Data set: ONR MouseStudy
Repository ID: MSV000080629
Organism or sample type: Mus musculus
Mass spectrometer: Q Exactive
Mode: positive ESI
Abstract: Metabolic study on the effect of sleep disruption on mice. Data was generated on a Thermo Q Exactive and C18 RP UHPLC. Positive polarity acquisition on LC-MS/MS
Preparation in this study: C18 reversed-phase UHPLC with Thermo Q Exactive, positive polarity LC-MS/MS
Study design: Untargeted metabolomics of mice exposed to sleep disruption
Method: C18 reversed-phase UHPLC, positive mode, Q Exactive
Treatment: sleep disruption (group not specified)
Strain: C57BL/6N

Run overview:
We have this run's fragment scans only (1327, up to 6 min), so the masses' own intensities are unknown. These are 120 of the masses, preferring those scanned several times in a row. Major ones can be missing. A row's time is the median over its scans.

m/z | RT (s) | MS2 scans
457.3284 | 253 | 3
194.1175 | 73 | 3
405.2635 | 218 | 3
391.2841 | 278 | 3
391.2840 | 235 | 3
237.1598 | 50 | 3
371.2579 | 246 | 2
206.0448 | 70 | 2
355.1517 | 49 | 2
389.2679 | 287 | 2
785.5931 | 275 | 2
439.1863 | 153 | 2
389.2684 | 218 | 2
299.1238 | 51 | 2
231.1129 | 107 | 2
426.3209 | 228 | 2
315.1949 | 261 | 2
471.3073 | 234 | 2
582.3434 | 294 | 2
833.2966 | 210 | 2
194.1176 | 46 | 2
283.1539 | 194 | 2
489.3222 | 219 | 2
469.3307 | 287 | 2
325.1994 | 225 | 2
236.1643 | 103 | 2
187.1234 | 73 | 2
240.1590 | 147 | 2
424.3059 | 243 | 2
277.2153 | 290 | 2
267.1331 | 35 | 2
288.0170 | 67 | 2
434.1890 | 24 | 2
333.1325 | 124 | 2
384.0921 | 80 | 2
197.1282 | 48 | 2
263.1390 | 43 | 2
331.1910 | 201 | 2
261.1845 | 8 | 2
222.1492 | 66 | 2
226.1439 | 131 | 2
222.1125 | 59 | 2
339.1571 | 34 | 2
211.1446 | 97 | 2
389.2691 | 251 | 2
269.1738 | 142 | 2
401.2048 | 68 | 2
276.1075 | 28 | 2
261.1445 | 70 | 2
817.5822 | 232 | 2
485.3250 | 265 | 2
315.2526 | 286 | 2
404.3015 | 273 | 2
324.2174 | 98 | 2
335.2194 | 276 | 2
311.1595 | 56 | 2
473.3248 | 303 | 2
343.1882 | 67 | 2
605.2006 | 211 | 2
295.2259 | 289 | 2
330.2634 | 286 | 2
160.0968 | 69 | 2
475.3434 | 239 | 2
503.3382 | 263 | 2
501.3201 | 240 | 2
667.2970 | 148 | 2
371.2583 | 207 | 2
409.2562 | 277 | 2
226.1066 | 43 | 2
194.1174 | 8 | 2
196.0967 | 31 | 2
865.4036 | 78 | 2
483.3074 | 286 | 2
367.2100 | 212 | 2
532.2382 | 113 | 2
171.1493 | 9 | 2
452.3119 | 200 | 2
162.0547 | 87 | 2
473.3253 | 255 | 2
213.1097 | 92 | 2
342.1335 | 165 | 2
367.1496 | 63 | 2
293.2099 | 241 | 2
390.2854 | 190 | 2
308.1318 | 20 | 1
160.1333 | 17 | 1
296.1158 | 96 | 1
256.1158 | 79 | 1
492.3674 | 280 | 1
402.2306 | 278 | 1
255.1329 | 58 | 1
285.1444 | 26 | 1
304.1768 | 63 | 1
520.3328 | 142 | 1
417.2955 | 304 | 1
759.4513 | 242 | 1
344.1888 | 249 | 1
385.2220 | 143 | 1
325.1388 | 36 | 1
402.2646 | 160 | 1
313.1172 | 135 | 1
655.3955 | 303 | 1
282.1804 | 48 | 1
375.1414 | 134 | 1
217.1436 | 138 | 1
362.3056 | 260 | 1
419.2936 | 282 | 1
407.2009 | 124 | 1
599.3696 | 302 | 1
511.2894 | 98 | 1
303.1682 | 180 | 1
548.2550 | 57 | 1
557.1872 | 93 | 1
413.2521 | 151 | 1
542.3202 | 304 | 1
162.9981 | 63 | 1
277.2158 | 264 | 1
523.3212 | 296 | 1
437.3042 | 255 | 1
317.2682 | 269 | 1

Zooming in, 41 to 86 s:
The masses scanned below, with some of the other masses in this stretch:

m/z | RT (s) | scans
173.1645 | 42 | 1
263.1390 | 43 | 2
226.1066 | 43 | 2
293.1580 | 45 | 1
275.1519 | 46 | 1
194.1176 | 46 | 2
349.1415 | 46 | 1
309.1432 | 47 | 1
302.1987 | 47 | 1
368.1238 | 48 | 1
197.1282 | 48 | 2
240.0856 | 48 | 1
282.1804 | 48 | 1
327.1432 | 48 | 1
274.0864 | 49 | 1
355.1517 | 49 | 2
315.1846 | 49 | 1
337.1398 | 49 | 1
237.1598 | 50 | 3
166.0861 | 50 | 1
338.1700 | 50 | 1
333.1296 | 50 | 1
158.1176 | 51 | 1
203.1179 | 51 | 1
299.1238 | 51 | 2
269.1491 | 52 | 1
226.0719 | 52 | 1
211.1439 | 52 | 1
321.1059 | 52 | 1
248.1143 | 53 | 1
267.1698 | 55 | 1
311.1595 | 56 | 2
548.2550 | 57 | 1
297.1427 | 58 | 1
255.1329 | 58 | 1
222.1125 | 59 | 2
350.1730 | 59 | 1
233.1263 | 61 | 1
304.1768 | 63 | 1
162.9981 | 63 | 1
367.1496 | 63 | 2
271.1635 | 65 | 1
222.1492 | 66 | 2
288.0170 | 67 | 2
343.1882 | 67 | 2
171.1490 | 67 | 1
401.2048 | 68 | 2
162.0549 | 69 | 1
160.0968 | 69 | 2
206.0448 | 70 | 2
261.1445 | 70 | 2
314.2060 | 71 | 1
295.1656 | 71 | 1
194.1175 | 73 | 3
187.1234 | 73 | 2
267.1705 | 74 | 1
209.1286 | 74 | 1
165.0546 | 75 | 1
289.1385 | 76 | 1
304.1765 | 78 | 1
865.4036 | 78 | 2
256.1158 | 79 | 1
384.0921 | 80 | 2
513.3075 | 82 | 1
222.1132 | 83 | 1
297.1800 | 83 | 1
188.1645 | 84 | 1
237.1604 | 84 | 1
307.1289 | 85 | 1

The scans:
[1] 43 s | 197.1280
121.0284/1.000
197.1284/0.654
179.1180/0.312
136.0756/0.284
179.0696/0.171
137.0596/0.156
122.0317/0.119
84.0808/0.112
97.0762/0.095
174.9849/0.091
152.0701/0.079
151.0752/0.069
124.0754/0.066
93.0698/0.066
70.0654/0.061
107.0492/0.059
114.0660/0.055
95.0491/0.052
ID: C10H17N2O2+; most likely C10H13NO2 as [M+NH4]+. No structure assigned.

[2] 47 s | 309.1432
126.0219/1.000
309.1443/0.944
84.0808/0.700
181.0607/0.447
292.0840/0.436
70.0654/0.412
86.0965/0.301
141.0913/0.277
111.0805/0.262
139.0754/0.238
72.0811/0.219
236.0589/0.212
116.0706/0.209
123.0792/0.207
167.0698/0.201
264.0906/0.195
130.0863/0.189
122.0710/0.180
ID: [M+H]+ of C15H20N2O5; best candidate, uncertain: O=C(O)C(Cc1c[nH]c2ccccc12)NCC(O)C(O)CO. A better scan would help confirm this.
Fragment ions: 70.0654 = C4H8N+ | 72.0811 = C4H10N+ | 84.0808 = C5H10N+ | 86.0965 = C5H12N+ | 111.0805 = C7H11O+ (C8H10N2O4 lost) | 116.0706 = C5H10NO2+ (C10H11NO3 lost) | 130.0863 = C6H12NO2+ (C9H9NO3 lost) | 139.0754 = C8H11O2+ (C7H10N2O3 lost) | 141.0913 = C8H13O2+ (C7H8N2O3 lost) | 167.0698 = C9H11O3+ (C6H10N2O2 lost) | 181.0607 = C8H9N2O3+ (C7H12O2 lost) | 309.1443 = precursor
Chance of each structure for C15H20N2O5 [M+H]+: O=C(O)C(Cc1c[nH]c2ccccc12)NCC(O)C(O)CO: 66% | other: 34%

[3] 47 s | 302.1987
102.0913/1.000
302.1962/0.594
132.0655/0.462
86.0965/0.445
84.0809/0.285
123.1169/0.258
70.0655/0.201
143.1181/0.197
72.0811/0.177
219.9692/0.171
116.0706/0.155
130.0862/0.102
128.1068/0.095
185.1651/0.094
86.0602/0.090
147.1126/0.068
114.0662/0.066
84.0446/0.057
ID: Small ions: 143.1181 C7H15N2O+, 123.1169 C9H15+, 86.0965 C5H12N+, 86.0602 C4H8NO+, 84.0809 C5H10N+, 84.0446 C4H6NO+, 72.0811 C4H10N+, 70.0655 C4H8N+. Often a marker: 86.0965 (leucine or isoleucine immonium), 84.0809 (lysine or pipecolate immonium), 70.0655 (proline immonium); isomers are possible. No confident formula. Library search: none.

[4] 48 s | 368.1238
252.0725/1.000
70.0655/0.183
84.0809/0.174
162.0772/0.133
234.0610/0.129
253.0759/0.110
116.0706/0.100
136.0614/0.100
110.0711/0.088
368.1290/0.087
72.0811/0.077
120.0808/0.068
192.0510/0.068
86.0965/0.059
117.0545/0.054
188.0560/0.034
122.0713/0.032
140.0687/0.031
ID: Small ions: 120.0808 C8H10N+, 117.0545 C5H9O3+, 116.0706 C5H10NO2+, 110.0711 C5H8N3+, 86.0965 C5H12N+, 84.0809 C5H10N+, 72.0811 C4H10N+, 70.0655 C4H8N+. Often a marker: 84.0809 (lysine or pipecolate immonium), 70.0655 (proline immonium); isomers are possible. No confident formula. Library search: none.

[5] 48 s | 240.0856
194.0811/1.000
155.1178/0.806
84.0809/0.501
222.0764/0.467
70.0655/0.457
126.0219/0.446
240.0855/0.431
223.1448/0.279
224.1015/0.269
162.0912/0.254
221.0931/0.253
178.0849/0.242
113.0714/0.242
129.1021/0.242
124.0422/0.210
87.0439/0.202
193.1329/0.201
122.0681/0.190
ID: C11H14NO5+; most likely C11H13NO5 as [M+H]+. No structure assigned. A better scan would help confirm this.
Fragment ions: 70.0655 = C4H8N+ (C7H6O5 lost) | 84.0809 = C5H10N+ (C6H4O5 lost) | 87.0439 = C4H7O2+ (C7H7NO3 lost) | 162.0912 = C10H12NO+ (CH2O4 lost) | 194.0811 = C10H12NO3+ (CH2O2 lost) | 222.0764 = C11H12NO4+ (H2O lost) | 240.0855 = precursor

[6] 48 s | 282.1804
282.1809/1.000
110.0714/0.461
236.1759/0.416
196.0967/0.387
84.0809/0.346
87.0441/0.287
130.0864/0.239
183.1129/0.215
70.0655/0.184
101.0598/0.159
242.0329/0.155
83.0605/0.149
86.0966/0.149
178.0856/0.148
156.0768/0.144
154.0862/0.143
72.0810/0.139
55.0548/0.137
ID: C14H24N3O3+; most likely C14H23N3O3 as [M+H]+. No structure assigned. Class: Carboxylic acids and derivatives.
Fragment ions: 55.0548 = C4H7+ | 70.0655 = C4H8N+ | 72.0810 = C4H10N+ | 83.0605 = C4H7N2+ (C10H17NO3 lost) | 84.0809 = C5H10N+ (C9H14N2O3 lost) | 86.0966 = C5H12N+ (C9H12N2O3 lost) | 87.0441 = C4H7O2+ (C10H17N3O lost) | 101.0598 = C5H9O2+ (C9H15N3O lost) | 110.0714 = C5H8N3+ (C9H16O3 lost) | 130.0864 = C6H12NO2+ (C8H12N2O lost) | 154.0862 = C8H12NO2+ (C6H12N2O lost) | 156.0768 = C6H10N3O2+ (C8H14O lost) | 178.0856 = C10H12NO2+ (C4H12N2O lost) | 183.1129 = C9H15N2O2+ (C5H9NO lost) | 196.0967 = C10H14NO3+ (C4H10N2 lost) | 236.1759 = C13H22N3O+ (CH2O2 lost) | 282.1809 = precursor
Chance of each structure for C14H23N3O3 [M+H]+: His-C8:0, CCCCCCCC(=O)NC(Cc1ncc[nH]1)C(=O)O: 15% | 3-(1H-imidazol-5-yl)-2-(octanoylamino)propanoic acid, CCCCCCCC(=O)NC(Cc1cnc[nH]1)C(=O)O: 5% | other: 80%

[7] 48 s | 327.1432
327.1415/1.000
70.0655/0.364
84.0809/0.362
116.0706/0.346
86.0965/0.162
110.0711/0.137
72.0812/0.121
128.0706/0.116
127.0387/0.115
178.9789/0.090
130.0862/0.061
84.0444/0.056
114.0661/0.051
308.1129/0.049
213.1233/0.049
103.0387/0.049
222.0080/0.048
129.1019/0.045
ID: Small ions: 116.0706 C5H10NO2+, 114.0661 C4H8N3O+, 110.0711 C5H8N3+, 103.0387 C4H7O3+, 86.0965 C5H12N+, 84.0809 C5H10N+, 84.0444 C4H6NO+, 72.0812 C4H10N+, 70.0655 C4H8N+. Often a marker: 110.0711 (histidine immonium), 86.0965 (leucine or isoleucine immonium), 84.0809 (lysine or pipecolate immonium); isomers are possible. No confident formula. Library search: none.

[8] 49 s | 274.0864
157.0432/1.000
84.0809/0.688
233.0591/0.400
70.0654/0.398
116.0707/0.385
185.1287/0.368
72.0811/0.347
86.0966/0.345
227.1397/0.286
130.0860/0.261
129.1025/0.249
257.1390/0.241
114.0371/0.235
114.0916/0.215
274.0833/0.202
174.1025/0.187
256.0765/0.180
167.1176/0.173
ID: Ion formula probably C18H12NO2+. A better scan would help confirm this.

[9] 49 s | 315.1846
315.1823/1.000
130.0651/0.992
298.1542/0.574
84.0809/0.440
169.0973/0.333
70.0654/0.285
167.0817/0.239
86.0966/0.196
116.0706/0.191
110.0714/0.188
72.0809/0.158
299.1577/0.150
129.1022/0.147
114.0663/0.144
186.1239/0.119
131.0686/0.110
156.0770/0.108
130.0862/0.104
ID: Small ions: 130.0651 C9H8N+, 116.0706 C5H10NO2+, 86.0966 C5H12N+, 84.0809 C5H10N+, 72.0809 C4H10N+, 70.0654 C4H8N+. Often a marker: 130.0651 (indole methylene), 86.0966 (leucine or isoleucine immonium), 84.0809 (lysine or pipecolate immonium); isomers are possible. No confident formula. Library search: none.

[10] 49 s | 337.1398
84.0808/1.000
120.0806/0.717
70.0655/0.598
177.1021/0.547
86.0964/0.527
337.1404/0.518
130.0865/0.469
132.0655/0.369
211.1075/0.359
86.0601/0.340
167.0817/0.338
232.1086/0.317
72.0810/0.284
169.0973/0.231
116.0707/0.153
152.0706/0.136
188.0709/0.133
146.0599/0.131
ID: Ion formula probably C16H21N2O6+. Another ion of the same compound would help confirm this.
Fragment ions: 70.0655 = C4H8N+ | 72.0810 = C4H10N+ | 84.0808 = C5H10N+ | 86.0601 = C4H8NO+ | 86.0964 = C5H12N+ | 116.0707 = C5H10NO2+ | 120.0806 = C8H10N+ | 130.0865 = C6H12NO2+ | 132.0655 = C5H10NO3+ | 146.0599 = C9H8NO+ (C7H13NO5 lost) | 152.0706 = C8H10NO2+ (C8H11NO4 lost) | 167.0817 = C8H11N2O2+ (C8H10O4 lost) | 169.0973 = C8H13N2O2+ (C8H8O4 lost) | 177.1021 = C10H13N2O+ (C6H8O5 lost) | 188.0709 = C11H10NO2+ (C5H11NO4 lost) | 211.1075 = C10H15N2O3+ (C6H6O3 lost) | 232.1086 = C14H16O3+• | 337.1404 = precursor

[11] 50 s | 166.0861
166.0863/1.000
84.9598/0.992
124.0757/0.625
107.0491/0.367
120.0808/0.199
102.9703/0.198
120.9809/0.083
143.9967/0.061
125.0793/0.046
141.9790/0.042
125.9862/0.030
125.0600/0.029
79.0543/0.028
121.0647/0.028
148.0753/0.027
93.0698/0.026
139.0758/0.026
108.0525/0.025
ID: Composition C9H12NO2+; not identified further. Class: Benzene and substituted derivatives.
Fragment ions: 107.0491 = C7H7O+ (C2H5NO lost) | 120.0808 = C8H10N+ (CH2O2 lost) | 124.0757 = C7H10NO+ (C2H2O lost) | 166.0863 = precursor

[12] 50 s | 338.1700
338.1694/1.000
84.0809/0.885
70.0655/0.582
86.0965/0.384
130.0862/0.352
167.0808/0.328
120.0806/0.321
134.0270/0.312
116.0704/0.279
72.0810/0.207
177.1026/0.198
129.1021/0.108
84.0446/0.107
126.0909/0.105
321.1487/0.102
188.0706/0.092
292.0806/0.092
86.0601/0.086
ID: C16H24N3O5+; most likely C16H23N3O5 as [M+H]+. No structure assigned. A better scan would help confirm this.
Fragment ions: 70.0655 = C4H8N+ | 72.0810 = C4H10N+ | 84.0446 = C4H6NO+ | 84.0809 = C5H10N+ | 86.0601 = C4H8NO+ | 86.0965 = C5H12N+ | 116.0704 = C5H10NO2+ | 120.0806 = C8H10N+ | 126.0909 = C7H12NO+ | 129.1021 = C6H13N2O+ | 130.0862 = C6H12NO2+ | 167.0808 = C8H11N2O2+ (C8H13NO3 lost) | 177.1026 = C10H13N2O+ (C6H11NO4 lost) | 188.0706 = C11H10NO2+ (C5H14N2O3 lost) | 338.1694 = precursor

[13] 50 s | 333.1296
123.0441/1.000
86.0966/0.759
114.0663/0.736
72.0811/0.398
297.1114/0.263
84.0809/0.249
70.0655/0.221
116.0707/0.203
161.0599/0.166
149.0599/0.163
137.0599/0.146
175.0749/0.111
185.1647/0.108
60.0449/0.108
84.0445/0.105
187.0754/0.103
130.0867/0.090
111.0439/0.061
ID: Small ions: 130.0867 C6H12NO2+, 116.0707 C5H10NO2+, 86.0966 C5H12N+, 84.0809 C5H10N+, 84.0445 C4H6NO+, 72.0811 C4H10N+, 70.0655 C4H8N+, 60.0449 C2H6NO+. Often a marker: 86.0966 (leucine or isoleucine immonium), 84.0809 (lysine or pipecolate immonium), 70.0655 (proline immonium); isomers are possible. No confident formula. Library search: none.

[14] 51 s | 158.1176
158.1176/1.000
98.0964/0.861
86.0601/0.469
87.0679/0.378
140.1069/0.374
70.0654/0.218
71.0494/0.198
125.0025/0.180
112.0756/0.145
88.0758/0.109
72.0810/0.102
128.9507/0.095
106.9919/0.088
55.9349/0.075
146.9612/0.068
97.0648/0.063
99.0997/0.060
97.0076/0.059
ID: C8H16NO2+; most likely C8H15NO2 as [M+H]+. No structure assigned.
Fragment ions: 70.0654 = C4H8N+ (C4H8O2 lost) | 71.0494 = C4H7O+ (C4H9NO lost) | 72.0810 = C4H10N+ (C4H6O2 lost) | 86.0601 = C4H8NO+ (C4H8O lost) | 88.0758 = C4H10NO+ (C4H6O lost) | 97.0648 = C6H9O+ (C2H7NO lost) | 98.0964 = C6H12N+ (C2H4O2 lost) | 112.0756 = C6H10NO+ (C2H6O lost) | 140.1069 = C8H14NO+ (H2O lost) | 158.1176 = precursor

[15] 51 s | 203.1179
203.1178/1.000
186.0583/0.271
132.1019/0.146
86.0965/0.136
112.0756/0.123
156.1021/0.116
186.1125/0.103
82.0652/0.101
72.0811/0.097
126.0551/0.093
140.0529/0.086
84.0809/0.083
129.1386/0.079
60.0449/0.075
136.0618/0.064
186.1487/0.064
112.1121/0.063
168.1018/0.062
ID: Small ions: 129.1386 C7H17N2+, 84.0809 C5H10N+, 82.0652 C5H8N+, 60.0449 C2H6NO+. Often a marker: 84.0809 (lysine or pipecolate immonium); isomers are possible. No confident formula. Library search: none.

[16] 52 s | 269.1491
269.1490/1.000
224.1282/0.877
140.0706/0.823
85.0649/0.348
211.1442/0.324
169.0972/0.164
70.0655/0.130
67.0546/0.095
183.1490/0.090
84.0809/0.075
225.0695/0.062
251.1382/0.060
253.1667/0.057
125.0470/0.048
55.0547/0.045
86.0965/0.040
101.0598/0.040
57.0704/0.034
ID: Ion formula probably C13H21N2O4+. A better scan would help confirm this.
Fragment ions: 55.0547 = C4H7+ | 67.0546 = C5H7+ | 70.0655 = C4H8N+ (C9H13NO4 lost) | 84.0809 = C5H10N+ (C8H11NO4 lost) | 85.0649 = C5H9O+ (C8H12N2O3 lost) | 86.0965 = C5H12N+ (C8H9NO4 lost) | 101.0598 = C5H9O2+ (C8H12N2O2 lost) | 140.0706 = C7H10NO2+ (C6H11NO2 lost) | 169.0972 = C8H13N2O2+ (C5H8O2 lost) | 183.1490 = C10H19N2O+ (C3H2O3 lost) | 211.1442 = C11H19N2O2+ (C2H2O2 lost) | 224.1282 = C12H18NO3+ (CH3NO lost) | 251.1382 = C13H19N2O3+ (H2O lost) | 269.1490 = precursor

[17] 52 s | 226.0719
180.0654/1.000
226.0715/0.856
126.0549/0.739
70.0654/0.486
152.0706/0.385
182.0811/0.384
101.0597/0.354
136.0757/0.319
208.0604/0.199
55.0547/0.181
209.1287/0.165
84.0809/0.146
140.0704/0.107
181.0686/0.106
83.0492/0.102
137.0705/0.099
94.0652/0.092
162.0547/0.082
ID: C10H12NO5+; most likely C10H11NO5 as [M+H]+. No structure assigned.
Fragment ions: 55.0547 = C4H7+ (C6H5NO5 lost) | 70.0654 = C4H8N+ (C6H4O5 lost) | 83.0492 = C5H7O+ (C5H5NO4 lost) | 94.0652 = C6H8N+ (C4H4O5 lost) | 101.0597 = C5H9O2+ (C5H3NO3 lost) | 126.0549 = C6H8NO2+ (C4H4O3 lost) | 136.0757 = C8H10NO+ (C2H2O4 lost) | 140.0704 = C7H10NO2+ (C3H2O3 lost) | 152.0706 = C8H10NO2+ (C2H2O3 lost) | 162.0547 = C9H8NO2+ (CH2O2 + H2O lost) | 180.0654 = C9H10NO3+ (CH2O2 lost) | 182.0811 = C9H12NO3+ (CO2 lost) | 208.0604 = C10H10NO4+ (H2O lost) | 226.0715 = precursor

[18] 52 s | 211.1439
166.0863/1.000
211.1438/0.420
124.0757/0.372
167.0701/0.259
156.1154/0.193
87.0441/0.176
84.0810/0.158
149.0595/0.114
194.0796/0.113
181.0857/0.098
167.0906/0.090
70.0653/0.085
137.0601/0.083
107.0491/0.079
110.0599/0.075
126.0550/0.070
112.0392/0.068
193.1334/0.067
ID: C11H19N2O2+; most likely C11H15NO2 as [M+NH4]+. No structure assigned.
Fragment ions: 70.0653 = C4H8N+ (C7H11NO2 lost) | 84.0810 = C5H10N+ (C6H9NO2 lost) | 87.0441 = C4H7O2+ (C7H12N2 lost) | 107.0491 = C7H7O+ (C4H12N2O lost) | 110.0599 = C6H8NO+ (C5H11NO lost) | 112.0392 = C5H6NO2+ (C6H13N lost) | 124.0757 = C7H10NO+ (C4H9NO lost) | 126.0550 = C6H8NO2+ (C5H11N lost) | 137.0601 = C8H9O2+ (C3H10N2 lost) | 166.0863 = C9H12NO2+ (C2H7N lost) | 193.1334 = C11H17N2O+ (H2O lost) | 211.1438 = precursor

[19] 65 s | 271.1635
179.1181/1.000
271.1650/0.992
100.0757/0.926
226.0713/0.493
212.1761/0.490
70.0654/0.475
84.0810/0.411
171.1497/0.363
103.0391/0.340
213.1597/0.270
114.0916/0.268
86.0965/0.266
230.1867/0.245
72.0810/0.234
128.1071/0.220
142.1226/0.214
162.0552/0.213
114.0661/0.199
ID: Small ions: 171.1497 C9H19N2O+, 128.1071 C7H14NO+, 114.0916 C6H12NO+, 103.0391 C4H7O3+, 86.0965 C5H12N+, 84.0810 C5H10N+, 72.0810 C4H10N+, 70.0654 C4H8N+. Often a marker: 86.0965 (leucine or isoleucine immonium), 84.0810 (lysine or pipecolate immonium), 70.0654 (proline immonium); isomers are possible. No confident formula. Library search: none.

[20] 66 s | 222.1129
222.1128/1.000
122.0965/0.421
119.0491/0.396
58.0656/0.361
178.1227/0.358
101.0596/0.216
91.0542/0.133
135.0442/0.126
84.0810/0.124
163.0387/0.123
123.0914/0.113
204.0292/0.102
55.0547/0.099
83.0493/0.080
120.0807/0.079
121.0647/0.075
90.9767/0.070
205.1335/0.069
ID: Composition C12H16NO3+; not identified further. A better scan would help confirm this.
Fragment ions: 55.0547 = C4H7+ (C8H9NO3 lost) | 58.0656 = C3H8N+ (C9H8O3 lost) | 83.0493 = C5H7O+ (C7H9NO2 lost) | 84.0810 = C5H10N+ (C7H6O3 lost) | 91.0542 = C7H7+ (C5H9NO3 lost) | 101.0596 = C5H9O2+ (C7H7NO lost) | 119.0491 = C8H7O+ (C4H9NO2 lost) | 120.0807 = C8H10N+ (C4H6O3 lost) | 121.0647 = C8H9O+ (C4H7NO2 lost) | 122.0965 = C8H12N+ (C4H4O3 lost) | 135.0442 = C8H7O2+ (C4H9NO lost) | 163.0387 = C9H7O3+ (C3H9N lost) | 178.1227 = C11H16NO+ (CO2 lost) | 222.1128 = precursor

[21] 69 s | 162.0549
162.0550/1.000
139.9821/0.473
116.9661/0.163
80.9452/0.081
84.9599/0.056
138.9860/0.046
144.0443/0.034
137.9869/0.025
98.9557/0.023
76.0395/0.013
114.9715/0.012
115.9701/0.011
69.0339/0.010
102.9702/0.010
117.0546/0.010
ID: Reads as magnesium adduct ion (MgC3H12N3OS+).

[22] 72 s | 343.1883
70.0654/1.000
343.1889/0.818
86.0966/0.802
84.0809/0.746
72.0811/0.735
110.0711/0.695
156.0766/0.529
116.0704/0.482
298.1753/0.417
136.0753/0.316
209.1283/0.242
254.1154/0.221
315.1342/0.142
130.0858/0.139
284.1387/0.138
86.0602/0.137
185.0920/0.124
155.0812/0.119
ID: C17H23N6O2+; most likely C17H22N6O2 as [M+H]+. No structure assigned. A better scan would help confirm this.
Fragment ions: 70.0654 = C4H8N+ | 72.0811 = C4H10N+ | 84.0809 = C5H10N+ | 86.0602 = C4H8NO+ | 86.0966 = C5H12N+ | 110.0711 = C5H8N3+ | 116.0704 = C5H10NO2+ | 130.0858 = C6H12NO2+ | 136.0753 = C8H10NO+ | 155.0812 = C7H11N2O2+ (C10H12N4 lost) | 156.0766 = C6H10N3O2+ (C11H13N3 lost) | 209.1283 = C11H17N2O2+ (C6H6N4 lost) | 254.1154 = C14H14N4O+• | 284.1387 = C16H18N3O2+ (CH5N3 lost) | 343.1889 = precursor
Chance of each structure for C17H22N6O2 [M+H]+: NC(N)=NCCCC1NC(=O)C(Cc2c[nH]c3ccccc23)NC1=O: 40% | other: 60%

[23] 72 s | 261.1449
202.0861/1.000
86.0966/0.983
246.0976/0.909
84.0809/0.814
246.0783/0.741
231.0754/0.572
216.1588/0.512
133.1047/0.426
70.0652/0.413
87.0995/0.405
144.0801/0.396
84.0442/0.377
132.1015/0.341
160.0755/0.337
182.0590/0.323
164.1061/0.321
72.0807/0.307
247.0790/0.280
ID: Composition C11H21N2O5+; not identified further. A better scan would help confirm this.

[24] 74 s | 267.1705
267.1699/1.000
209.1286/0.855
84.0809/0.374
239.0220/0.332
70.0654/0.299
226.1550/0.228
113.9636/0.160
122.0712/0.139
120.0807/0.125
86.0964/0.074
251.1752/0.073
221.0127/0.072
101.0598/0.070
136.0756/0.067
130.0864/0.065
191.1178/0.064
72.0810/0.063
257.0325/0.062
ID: Ion formula probably C14H23N2O3+.
Fragment ions: 70.0654 = C4H8N+ (C10H15NO3 lost) | 72.0810 = C4H10N+ (C10H13NO3 lost) | 84.0809 = C5H10N+ (C9H13NO3 lost) | 86.0964 = C5H12N+ (C9H11NO3 lost) | 101.0598 = C5H9O2+ (C9H14N2O lost) | 120.0807 = C8H10N+ (C6H13NO3 lost) | 130.0864 = C6H12NO2+ (C8H11NO lost) | 136.0756 = C8H10NO+ (C6H13NO2 lost) | 191.1178 = C11H15N2O+ (C3H8O2 lost) | 209.1286 = C11H17N2O2+ (C3H6O lost) | 267.1699 = precursor

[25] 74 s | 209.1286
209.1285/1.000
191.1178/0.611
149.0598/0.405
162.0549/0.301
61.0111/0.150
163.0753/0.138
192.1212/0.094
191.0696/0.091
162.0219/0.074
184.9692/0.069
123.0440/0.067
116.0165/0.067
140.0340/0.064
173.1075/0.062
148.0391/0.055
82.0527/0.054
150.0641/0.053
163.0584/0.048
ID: Composition C11H17N2O2+; not identified further.
Fragment ions: 123.0440 = C7H7O2+ (C4H10N2 lost) | 149.0598 = C9H9O2+ (C2H8N2 lost) | 163.0753 = C10H11O2+ (CH6N2 lost) | 173.1075 = C11H13N2+ (2 H2O lost) | 191.1178 = C11H15N2O+ (H2O lost) | 209.1285 = precursor

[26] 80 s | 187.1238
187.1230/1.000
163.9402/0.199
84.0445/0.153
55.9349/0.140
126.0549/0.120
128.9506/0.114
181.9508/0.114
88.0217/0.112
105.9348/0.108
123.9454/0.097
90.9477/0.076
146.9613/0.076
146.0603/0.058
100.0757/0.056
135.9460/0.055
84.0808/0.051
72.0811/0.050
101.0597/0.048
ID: Ion formula probably C12H15N2+. This spectrum alone may not be enough to confirm it. Much of the strong signal is not assigned to this ion.

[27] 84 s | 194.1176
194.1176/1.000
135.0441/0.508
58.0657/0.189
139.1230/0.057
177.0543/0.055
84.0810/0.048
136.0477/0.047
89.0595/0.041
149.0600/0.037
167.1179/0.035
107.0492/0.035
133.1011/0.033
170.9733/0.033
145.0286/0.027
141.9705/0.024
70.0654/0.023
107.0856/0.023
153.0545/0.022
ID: C11H16NO2+; most likely C11H15NO2 as [M+H]+. No structure assigned.
Fragment ions: 58.0657 = C3H8N+ (C8H8O2 lost) | 70.0654 = C4H8N+ (C7H8O2 lost) | 84.0810 = C5H10N+ (C6H6O2 lost) | 107.0492 = C7H7O+ (C4H9NO lost) | 107.0856 = C8H11+ (C3H5NO2 lost) | 133.1011 = C10H13+ (CH3NO2 lost) | 135.0441 = C8H7O2+ (C3H9N lost) | 149.0600 = C9H9O2+ (C2H7N lost) | 194.1176 = precursor

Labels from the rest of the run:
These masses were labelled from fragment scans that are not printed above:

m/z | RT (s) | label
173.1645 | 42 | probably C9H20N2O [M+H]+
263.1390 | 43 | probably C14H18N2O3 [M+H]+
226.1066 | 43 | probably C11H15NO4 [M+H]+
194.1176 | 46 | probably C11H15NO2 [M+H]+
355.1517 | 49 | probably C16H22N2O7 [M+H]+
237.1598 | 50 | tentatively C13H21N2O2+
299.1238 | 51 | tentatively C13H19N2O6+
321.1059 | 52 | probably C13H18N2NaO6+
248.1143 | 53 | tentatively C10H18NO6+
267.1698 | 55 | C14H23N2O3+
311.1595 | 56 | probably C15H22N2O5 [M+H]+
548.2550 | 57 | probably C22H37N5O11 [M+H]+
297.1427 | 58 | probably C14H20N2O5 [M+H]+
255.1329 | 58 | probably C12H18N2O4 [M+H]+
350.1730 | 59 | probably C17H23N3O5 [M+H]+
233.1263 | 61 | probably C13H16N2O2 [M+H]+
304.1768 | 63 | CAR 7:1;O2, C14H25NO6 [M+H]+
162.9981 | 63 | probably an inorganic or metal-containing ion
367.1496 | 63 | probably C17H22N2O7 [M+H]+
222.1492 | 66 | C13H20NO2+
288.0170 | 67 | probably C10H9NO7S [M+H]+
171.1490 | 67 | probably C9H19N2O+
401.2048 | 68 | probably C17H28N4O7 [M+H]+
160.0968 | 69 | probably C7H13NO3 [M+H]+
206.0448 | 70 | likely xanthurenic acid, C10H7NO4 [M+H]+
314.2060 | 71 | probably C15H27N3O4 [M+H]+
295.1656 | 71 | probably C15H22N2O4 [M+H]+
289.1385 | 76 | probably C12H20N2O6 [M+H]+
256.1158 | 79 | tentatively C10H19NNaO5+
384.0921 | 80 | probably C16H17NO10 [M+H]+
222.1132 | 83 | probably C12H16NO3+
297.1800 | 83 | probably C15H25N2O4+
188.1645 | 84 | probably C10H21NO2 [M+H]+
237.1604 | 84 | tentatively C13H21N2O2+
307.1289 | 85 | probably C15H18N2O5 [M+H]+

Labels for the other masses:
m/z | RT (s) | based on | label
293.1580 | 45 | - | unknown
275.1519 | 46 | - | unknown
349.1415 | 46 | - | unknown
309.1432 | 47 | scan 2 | tentatively O=C(O)C(Cc1c[nH]c2ccccc12)NCC(O)C(O)CO, C15H20N2O5 [M+H]+
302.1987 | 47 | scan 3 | unknown
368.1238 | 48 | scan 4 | unknown
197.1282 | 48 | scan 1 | probably C10H13NO2 [M+NH4]+
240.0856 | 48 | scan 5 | probably C11H13NO5 [M+H]+
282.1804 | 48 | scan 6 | probably C14H23N3O3 [M+H]+
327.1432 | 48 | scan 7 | unknown
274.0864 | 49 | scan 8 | tentatively C18H12NO2+
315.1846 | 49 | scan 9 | unknown
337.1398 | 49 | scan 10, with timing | probably [M+H-H2O]+ of the molecule that gives 355.1517 (C16H22N2O7)
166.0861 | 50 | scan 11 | C9H12NO2+
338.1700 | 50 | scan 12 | probably C16H23N3O5 [M+H]+
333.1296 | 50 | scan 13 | unknown
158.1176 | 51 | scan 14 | probably C8H15NO2 [M+H]+
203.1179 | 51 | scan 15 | unknown
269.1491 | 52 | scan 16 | tentatively C13H21N2O4+
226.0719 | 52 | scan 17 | probably C10H11NO5 [M+H]+
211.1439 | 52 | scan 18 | probably C11H15NO2 [M+NH4]+
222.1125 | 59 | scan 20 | probably C12H16NO3+
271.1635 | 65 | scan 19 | unknown
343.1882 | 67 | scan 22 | probably C17H22N6O2 [M+H]+
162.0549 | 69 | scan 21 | probably a magnesium adduct ion
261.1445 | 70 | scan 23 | probably C11H21N2O5+
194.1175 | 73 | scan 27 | probably C11H15NO2 [M+H]+
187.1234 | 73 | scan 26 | tentatively C12H15N2+ (the spectrum may be mixed)
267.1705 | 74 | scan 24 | tentatively C14H23N2O3+
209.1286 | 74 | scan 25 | C11H17N2O2+
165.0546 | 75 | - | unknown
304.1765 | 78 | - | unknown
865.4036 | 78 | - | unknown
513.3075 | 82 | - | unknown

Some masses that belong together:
- At 49 s, 2 masses probably come from one molecule, C16H22N2O7: 355.1517 [M+H]+ and 337.1398 [M+H-H2O]+.